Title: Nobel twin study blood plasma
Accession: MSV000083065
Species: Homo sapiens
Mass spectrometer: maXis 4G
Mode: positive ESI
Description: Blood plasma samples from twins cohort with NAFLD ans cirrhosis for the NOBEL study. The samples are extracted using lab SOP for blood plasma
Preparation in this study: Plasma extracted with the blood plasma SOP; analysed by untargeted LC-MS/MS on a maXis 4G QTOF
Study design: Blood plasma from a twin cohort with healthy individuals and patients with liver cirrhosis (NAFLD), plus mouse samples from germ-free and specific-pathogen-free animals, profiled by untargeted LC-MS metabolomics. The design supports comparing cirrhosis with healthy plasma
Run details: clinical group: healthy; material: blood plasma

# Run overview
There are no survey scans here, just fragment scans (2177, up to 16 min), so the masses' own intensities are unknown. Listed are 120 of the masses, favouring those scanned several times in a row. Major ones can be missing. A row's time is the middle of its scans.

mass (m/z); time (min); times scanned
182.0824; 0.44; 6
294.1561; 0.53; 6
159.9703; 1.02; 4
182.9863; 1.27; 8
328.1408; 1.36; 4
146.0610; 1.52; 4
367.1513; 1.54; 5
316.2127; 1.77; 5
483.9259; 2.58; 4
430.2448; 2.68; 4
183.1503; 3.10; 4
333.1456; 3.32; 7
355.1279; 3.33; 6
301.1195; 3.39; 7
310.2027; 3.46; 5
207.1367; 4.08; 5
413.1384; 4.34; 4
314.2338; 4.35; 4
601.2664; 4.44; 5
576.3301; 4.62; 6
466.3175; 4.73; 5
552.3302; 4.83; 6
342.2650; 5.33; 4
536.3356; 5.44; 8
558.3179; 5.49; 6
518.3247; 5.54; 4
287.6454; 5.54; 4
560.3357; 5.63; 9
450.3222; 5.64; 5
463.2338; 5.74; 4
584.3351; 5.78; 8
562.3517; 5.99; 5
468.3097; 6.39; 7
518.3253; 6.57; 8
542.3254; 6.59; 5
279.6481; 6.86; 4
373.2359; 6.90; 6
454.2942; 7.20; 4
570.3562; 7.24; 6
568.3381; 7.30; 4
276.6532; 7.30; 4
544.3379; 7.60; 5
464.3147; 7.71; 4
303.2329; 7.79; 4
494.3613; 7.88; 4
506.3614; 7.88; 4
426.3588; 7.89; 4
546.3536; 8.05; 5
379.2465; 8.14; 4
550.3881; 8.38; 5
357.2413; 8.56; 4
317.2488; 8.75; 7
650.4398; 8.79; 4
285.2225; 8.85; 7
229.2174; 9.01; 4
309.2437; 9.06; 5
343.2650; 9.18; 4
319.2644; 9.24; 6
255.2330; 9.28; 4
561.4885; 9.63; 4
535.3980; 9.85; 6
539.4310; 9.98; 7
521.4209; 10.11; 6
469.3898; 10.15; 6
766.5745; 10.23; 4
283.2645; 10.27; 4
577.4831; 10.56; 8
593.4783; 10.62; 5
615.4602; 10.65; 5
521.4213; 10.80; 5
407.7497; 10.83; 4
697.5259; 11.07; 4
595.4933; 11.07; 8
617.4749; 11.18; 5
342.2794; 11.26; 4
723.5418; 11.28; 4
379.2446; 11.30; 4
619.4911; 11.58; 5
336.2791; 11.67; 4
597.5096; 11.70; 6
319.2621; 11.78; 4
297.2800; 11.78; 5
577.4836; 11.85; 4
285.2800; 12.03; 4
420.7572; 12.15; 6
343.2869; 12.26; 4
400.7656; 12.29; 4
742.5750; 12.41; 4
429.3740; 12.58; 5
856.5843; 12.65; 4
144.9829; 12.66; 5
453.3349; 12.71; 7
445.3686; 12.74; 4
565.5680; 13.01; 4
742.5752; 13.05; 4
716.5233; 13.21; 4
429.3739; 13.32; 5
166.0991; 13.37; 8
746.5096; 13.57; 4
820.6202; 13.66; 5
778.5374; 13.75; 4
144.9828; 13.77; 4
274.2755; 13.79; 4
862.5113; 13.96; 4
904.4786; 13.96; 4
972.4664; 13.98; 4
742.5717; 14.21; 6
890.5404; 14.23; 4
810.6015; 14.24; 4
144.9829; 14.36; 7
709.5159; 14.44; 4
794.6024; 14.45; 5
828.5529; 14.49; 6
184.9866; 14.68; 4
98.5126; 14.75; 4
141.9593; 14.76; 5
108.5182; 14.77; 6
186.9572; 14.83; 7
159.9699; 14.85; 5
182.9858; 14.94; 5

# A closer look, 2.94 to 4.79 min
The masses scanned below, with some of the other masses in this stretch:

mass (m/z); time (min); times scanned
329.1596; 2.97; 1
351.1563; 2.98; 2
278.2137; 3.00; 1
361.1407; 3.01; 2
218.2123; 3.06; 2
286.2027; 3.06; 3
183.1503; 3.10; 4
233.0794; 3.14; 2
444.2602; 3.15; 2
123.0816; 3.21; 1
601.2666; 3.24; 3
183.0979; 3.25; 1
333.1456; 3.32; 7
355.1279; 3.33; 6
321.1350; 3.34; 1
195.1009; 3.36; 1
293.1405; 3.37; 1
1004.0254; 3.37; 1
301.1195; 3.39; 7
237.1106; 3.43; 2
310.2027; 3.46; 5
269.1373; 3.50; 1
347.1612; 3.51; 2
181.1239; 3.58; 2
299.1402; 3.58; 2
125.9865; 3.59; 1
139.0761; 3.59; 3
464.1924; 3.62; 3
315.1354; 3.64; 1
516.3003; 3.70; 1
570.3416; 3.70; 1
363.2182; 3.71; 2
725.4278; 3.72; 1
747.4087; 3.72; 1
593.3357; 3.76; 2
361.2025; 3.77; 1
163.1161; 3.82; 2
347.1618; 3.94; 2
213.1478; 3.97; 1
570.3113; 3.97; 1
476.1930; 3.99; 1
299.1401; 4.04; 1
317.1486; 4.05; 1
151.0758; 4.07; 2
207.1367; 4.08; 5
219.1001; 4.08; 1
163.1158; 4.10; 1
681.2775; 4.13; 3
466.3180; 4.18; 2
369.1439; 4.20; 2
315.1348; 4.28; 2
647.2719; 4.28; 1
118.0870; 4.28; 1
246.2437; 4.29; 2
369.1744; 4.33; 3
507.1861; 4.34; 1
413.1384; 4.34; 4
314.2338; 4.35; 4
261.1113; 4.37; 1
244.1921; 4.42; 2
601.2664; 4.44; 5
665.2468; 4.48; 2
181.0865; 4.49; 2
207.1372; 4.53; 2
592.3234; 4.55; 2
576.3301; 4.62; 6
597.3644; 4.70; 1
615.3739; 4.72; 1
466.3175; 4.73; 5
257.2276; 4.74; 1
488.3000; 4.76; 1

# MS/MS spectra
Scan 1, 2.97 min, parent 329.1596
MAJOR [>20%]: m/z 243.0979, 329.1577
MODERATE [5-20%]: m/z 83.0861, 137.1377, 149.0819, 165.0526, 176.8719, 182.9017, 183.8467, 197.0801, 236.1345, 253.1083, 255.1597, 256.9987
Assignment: Precursor loses C2H2O3 to 255.1597. By mass alone: 83.0861 C6H11+. No confident formula. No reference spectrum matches.

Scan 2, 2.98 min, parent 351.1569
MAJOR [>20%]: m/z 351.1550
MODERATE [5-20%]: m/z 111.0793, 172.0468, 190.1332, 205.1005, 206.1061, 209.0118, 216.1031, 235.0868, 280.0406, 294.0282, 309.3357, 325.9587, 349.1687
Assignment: Ion formula probably C17H23N2O6+. This scan alone may not settle the call.

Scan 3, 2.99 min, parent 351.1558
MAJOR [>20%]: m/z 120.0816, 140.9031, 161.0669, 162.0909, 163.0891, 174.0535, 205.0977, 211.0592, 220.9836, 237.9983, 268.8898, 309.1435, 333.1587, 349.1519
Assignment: Precursor loses C6H10O4 to 205.0977. By mass alone: 120.0816 C8H10N+. Commonly read as 120.0816 (phenylalanine immonium), though other structures fit. No confident formula. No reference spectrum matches.

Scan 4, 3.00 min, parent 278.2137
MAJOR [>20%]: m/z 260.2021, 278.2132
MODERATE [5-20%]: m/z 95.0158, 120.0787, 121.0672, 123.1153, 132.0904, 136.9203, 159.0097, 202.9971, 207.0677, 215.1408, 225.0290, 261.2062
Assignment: The ion is C17H28NO2+. This scan alone may not settle the call.

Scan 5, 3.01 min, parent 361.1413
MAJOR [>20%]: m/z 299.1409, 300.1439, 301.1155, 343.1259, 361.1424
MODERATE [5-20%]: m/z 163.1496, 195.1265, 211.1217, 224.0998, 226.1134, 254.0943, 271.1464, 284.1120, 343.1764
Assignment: Ion formula probably C18H21N2O6+. This scan alone may not settle the call.

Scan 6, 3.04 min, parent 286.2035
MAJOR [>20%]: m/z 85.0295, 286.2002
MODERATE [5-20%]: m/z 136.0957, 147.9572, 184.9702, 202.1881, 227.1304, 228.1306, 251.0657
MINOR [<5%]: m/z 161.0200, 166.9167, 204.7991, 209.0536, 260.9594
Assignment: Precursor loses C3H9N to 227.1304. By mass alone: 85.0295 C4H5O2+. No confident formula. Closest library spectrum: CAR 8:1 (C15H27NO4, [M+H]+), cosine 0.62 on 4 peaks; too weak to name it.

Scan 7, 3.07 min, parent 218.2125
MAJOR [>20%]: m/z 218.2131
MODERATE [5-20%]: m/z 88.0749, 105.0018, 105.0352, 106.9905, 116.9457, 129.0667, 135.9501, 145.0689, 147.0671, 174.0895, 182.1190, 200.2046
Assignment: Ion formula probably C12H28NO2+. This scan alone may not settle the call.

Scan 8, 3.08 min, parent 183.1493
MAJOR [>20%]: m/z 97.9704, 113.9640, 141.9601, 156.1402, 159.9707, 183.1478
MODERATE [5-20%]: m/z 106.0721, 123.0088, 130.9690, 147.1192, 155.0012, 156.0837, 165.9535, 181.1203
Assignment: The ion is C10H19N2O+. This scan alone may not settle the call. Some main peaks are unassigned, so the spectrum may be mixed.

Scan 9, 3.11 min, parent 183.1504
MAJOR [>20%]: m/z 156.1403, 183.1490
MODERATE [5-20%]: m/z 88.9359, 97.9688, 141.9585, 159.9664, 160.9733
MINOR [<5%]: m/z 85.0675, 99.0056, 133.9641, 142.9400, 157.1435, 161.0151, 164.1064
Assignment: The ion is C10H19N2O+. This scan alone may not settle the call. Some main peaks are unassigned, so the spectrum may be mixed.

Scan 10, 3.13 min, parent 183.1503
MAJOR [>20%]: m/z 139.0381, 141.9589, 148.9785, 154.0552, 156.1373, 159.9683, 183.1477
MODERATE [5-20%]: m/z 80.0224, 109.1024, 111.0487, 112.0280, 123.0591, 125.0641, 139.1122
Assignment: The ion is C10H19N2O+. This scan alone may not settle the call. Some main peaks are unassigned, so the spectrum may be mixed.

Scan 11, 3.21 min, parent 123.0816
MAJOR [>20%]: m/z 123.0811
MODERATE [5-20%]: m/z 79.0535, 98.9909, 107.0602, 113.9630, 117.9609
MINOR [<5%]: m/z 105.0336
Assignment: The ion is C8H11O+. This scan alone may not settle the call.

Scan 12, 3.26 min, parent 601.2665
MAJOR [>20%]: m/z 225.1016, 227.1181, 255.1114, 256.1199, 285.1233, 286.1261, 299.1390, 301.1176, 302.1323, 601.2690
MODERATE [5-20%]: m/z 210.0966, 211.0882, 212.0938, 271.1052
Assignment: Ion formula probably C33H37N4O7+.
Peak formulas, by exact mass:
601.2690 C33H37N4O7+ precursor
302.1323 C21H18O2+•
299.1390 C17H19N2O3+
285.1233 C16H17N2O3+
271.1052 C10H15N4O5+
256.1199 C12H18NO5+
227.1181 C14H15N2O+
225.1016 C11H15NO4+•
212.0938 C10H14NO4+
211.0882 C13H11N2O+
Candidates for C33H36N4O7 [M+H]+, with the chance of each:
C=CC1=C(C)C(=O)NC1=Cc1[nH]c(CC2=C(CCC(=O)O)C3(C)OC4(C=C3N2)NC(=O)C(C=C)=C4C)c(CCC(=O)O)c1C, p=0.05
C=CC1=C(C)C(=Cc2[nH]c(Cc3[nH]c(C=C4NC(=O)C(C)=C4C=C)c(C)c3CCC(=O)O)c(CCC(=O)O)c2C)[NH+]([O-])C1=O, p=0.04
C=CC1=C(C)C(=Cc2[nH]c(CC3=C(CCC(=O)O)C4(C)OC5(C=C4N3)NC(=O)C(C)=C5C=C)c(CCC(=O)O)c2C)NC1=O, p=0.04
something else, p=0.87

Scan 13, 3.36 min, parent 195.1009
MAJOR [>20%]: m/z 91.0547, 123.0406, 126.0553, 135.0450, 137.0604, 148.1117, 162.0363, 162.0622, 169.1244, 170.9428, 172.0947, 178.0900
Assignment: Ion formula probably C9H16NaO3+. This scan alone may not settle the call.

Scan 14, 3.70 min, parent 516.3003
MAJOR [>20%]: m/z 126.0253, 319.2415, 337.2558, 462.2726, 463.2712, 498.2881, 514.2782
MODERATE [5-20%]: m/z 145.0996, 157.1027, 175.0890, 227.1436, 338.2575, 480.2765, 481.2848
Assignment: The ion is C26H46NO7S+.

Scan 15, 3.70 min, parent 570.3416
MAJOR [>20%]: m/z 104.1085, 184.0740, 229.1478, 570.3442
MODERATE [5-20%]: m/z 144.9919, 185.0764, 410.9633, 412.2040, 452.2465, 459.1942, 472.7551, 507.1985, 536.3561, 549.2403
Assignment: Precursor loses H2S to 536.3561. By mass alone: 104.1085 C5H14NO+. Commonly read as 104.1085 (choline), though other structures fit. No confident formula. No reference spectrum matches.

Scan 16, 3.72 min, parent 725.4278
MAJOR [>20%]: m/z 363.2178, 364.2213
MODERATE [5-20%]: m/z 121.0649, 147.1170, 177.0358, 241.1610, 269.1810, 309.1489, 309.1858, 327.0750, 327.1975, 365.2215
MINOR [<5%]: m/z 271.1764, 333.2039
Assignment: Ion formula probably C42H61O10+.
Peak formulas, by exact mass:
363.2178 C21H31O5+
327.1975 C21H27O3+
309.1858 C21H25O2+
309.1489 C20H21O3+
241.1610 C17H21O+
147.1170 C11H15+
121.0649 C8H9O+

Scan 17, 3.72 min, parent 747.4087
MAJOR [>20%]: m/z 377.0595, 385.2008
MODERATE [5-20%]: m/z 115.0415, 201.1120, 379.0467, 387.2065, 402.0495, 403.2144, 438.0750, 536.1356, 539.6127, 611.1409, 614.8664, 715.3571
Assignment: Ion formula probably C42H60NaO10+.

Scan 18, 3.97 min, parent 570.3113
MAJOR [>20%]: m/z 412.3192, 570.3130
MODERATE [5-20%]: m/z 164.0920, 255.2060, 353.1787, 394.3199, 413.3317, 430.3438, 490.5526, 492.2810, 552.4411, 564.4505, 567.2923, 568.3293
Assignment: Ion formula probably C29H48NO8S+. This scan alone may not settle the call.

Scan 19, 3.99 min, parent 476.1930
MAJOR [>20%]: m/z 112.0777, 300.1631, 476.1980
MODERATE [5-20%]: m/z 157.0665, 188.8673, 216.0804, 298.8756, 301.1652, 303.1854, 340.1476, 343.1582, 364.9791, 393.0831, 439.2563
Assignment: Ion formula probably C24H30NO9+. This scan alone may not settle the call.

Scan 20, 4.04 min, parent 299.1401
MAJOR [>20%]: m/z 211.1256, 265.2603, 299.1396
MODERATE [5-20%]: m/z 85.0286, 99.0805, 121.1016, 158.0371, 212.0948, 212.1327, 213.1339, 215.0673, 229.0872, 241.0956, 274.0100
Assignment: Ion formula probably C17H19N2O3+. This scan alone may not settle the call.

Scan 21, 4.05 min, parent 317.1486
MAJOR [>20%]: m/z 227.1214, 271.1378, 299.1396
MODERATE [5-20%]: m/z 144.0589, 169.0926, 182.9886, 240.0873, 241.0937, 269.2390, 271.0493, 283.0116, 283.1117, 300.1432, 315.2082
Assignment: Ion formula probably C17H21N2O4+. This scan alone may not settle the call. Some main peaks are unassigned, so the spectrum may be mixed.

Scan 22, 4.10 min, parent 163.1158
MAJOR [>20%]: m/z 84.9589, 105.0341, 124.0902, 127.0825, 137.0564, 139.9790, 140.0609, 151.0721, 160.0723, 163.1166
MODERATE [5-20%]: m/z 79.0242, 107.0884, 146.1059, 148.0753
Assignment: Ion formula probably C8H19OS+. This scan alone may not settle the call. Some main peaks are unassigned, so the spectrum may be mixed.

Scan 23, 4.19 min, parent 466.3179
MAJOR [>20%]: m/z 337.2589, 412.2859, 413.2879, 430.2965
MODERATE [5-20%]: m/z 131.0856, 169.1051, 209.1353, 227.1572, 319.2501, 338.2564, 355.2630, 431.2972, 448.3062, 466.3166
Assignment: The ion is C26H44NO6+.
Peak formulas, by exact mass:
466.3166 C26H44NO6+ precursor
448.3062 C26H42NO5+ loss of H2O
430.2965 C26H40NO4+ loss of 2 H2O
412.2859 C26H38NO3+ loss of 3 H2O
355.2630 C24H35O2+
338.2564 C16H36NO6+ loss of C10H8
337.2589 C17H37O6+ loss of C9H7N
319.2501 C17H35O5+ loss of C9H9NO
131.0856 C10H11+

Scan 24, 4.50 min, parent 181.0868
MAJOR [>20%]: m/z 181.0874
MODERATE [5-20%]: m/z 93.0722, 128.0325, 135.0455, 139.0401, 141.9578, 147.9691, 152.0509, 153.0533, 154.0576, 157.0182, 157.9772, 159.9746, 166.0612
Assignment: Ion formula probably C10H13O3+.

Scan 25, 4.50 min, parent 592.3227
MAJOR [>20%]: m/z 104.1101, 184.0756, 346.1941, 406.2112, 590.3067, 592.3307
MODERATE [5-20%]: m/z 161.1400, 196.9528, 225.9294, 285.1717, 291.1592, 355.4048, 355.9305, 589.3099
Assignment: Ion formula probably C28H51NO10P+. This scan alone may not settle the call.

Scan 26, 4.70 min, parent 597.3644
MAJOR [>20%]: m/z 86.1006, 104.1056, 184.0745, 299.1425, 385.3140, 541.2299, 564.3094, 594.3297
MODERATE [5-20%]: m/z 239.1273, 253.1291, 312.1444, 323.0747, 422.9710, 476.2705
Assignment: No confident formula. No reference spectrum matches.

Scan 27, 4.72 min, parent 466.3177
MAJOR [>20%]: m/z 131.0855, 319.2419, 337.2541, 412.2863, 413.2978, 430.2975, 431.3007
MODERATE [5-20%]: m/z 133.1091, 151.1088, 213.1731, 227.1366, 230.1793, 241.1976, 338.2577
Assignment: The ion is C26H44NO6+. Class: Steroids and steroid derivatives.
Peak formulas, by exact mass:
430.2975 C26H40NO4+ loss of 2 H2O
412.2863 C26H38NO3+ loss of 3 H2O
337.2541 C24H33O+
319.2419 C24H31+
241.1976 C18H25+
131.0855 C10H11+

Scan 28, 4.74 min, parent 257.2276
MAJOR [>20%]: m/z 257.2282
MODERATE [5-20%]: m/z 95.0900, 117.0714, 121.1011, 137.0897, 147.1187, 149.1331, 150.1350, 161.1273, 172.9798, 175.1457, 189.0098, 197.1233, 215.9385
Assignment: Ion formula probably C19H29+. This scan alone may not settle the call.

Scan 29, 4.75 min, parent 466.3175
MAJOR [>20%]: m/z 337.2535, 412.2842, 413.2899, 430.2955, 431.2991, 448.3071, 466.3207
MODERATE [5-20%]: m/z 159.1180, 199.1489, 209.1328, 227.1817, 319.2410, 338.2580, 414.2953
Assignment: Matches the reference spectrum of glycocholic acid. Formula C26H43NO6, ion [M+H]+, structure C12C(O)CC3CC(O)CCC3(C)C1CC(O)C1(C)C(C(C)CCC(=O)NCC(=O)O)CCC21.
Peak formulas, by exact mass:
466.3207 C26H44NO6+ precursor
448.3071 C26H42NO5+ loss of H2O
430.2955 C26H40NO4+ loss of 2 H2O
337.2535 C24H33O+
227.1817 C17H23+
209.1328 C16H17+
199.1489 C15H19+
159.1180 C12H15+

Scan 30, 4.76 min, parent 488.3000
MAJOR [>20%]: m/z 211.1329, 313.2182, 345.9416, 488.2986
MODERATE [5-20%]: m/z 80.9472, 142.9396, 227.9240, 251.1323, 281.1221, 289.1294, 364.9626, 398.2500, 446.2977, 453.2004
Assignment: Comes out with scan 29, and the two masses fit one molecule, C26H43NO6, as [M+H]+ there and [M+Na]+ here. That would make the ion C26H43NNaO6+.

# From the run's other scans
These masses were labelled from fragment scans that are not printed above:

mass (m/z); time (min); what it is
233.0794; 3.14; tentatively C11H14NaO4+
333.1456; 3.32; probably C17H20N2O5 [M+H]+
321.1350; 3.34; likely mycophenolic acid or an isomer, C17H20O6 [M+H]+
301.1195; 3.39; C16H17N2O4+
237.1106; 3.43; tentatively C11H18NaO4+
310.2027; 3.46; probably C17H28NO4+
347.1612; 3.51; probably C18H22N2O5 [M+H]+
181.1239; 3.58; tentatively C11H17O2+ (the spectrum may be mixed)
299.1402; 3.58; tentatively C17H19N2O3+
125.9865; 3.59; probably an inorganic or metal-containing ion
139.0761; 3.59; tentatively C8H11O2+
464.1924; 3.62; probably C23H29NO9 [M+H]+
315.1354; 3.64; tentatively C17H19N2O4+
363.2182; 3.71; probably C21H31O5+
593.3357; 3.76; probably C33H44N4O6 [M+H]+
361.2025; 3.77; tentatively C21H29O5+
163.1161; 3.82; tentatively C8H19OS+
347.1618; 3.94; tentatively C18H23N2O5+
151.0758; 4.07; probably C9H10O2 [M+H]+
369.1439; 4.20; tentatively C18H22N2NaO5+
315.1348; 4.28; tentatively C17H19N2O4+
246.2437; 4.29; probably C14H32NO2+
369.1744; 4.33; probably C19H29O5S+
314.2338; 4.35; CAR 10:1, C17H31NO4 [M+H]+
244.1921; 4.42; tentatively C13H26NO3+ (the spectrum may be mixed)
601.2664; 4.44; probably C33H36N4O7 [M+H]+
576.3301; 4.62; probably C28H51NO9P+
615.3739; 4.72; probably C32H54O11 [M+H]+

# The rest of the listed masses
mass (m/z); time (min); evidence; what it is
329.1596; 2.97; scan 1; unlabelled
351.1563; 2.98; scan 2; tentatively C17H23N2O6+
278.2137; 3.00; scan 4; probably C17H28NO2+
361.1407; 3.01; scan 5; tentatively C18H21N2O6+
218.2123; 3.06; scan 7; tentatively C12H28NO2+
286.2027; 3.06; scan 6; unlabelled
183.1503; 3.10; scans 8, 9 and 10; probably C10H19N2O+ (the spectrum may be mixed)
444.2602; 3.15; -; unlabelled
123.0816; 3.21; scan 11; probably C8H11O+
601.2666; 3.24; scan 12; tentatively C33H37N4O7+
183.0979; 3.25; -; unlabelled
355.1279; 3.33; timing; probably [M+Na]+ of the molecule that gives 333.1456 (C17H20N2O5)
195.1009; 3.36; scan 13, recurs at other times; tentatively C9H16NaO3+ (perhaps background, or a peak's tail)
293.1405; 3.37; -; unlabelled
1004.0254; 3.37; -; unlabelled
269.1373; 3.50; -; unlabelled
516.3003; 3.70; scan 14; probably C26H46NO7S+
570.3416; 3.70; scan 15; unlabelled
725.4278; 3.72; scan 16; tentatively C42H61O10+
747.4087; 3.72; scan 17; tentatively C42H60NaO10+
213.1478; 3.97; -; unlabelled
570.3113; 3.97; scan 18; tentatively C29H48NO8S+
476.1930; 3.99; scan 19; tentatively C24H30NO9+
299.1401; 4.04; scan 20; tentatively C17H19N2O3+
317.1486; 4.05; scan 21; tentatively C17H21N2O4+ (the spectrum may be mixed)
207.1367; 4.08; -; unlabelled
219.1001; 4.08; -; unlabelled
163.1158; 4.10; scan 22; tentatively C8H19OS+ (the spectrum may be mixed)
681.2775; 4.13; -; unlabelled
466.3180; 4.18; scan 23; C26H44NO6+
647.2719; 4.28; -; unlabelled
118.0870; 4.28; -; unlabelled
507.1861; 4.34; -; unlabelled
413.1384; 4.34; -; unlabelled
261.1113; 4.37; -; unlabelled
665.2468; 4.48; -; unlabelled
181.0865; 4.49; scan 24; tentatively C10H13O3+
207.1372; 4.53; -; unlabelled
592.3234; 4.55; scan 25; tentatively C28H51NO10P+
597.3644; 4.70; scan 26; unlabelled
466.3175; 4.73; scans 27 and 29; putatively glycocholic acid, C26H43NO6 [M+H]+
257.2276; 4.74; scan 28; tentatively C19H29+
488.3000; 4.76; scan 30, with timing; probably [M+Na]+ of the molecule that gives 466.3175 (putatively glycocholic acid)

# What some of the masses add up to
- At 3.32 min, 2 masses probably come from one molecule, C17H20N2O5: 333.1456 [M+H]+ and 355.1279 [M+Na]+.
- At 4.73 min, 2 masses probably come from one molecule, putatively glycocholic acid (C26H43NO6): 466.3175 [M+H]+ and 488.3000 [M+Na]+.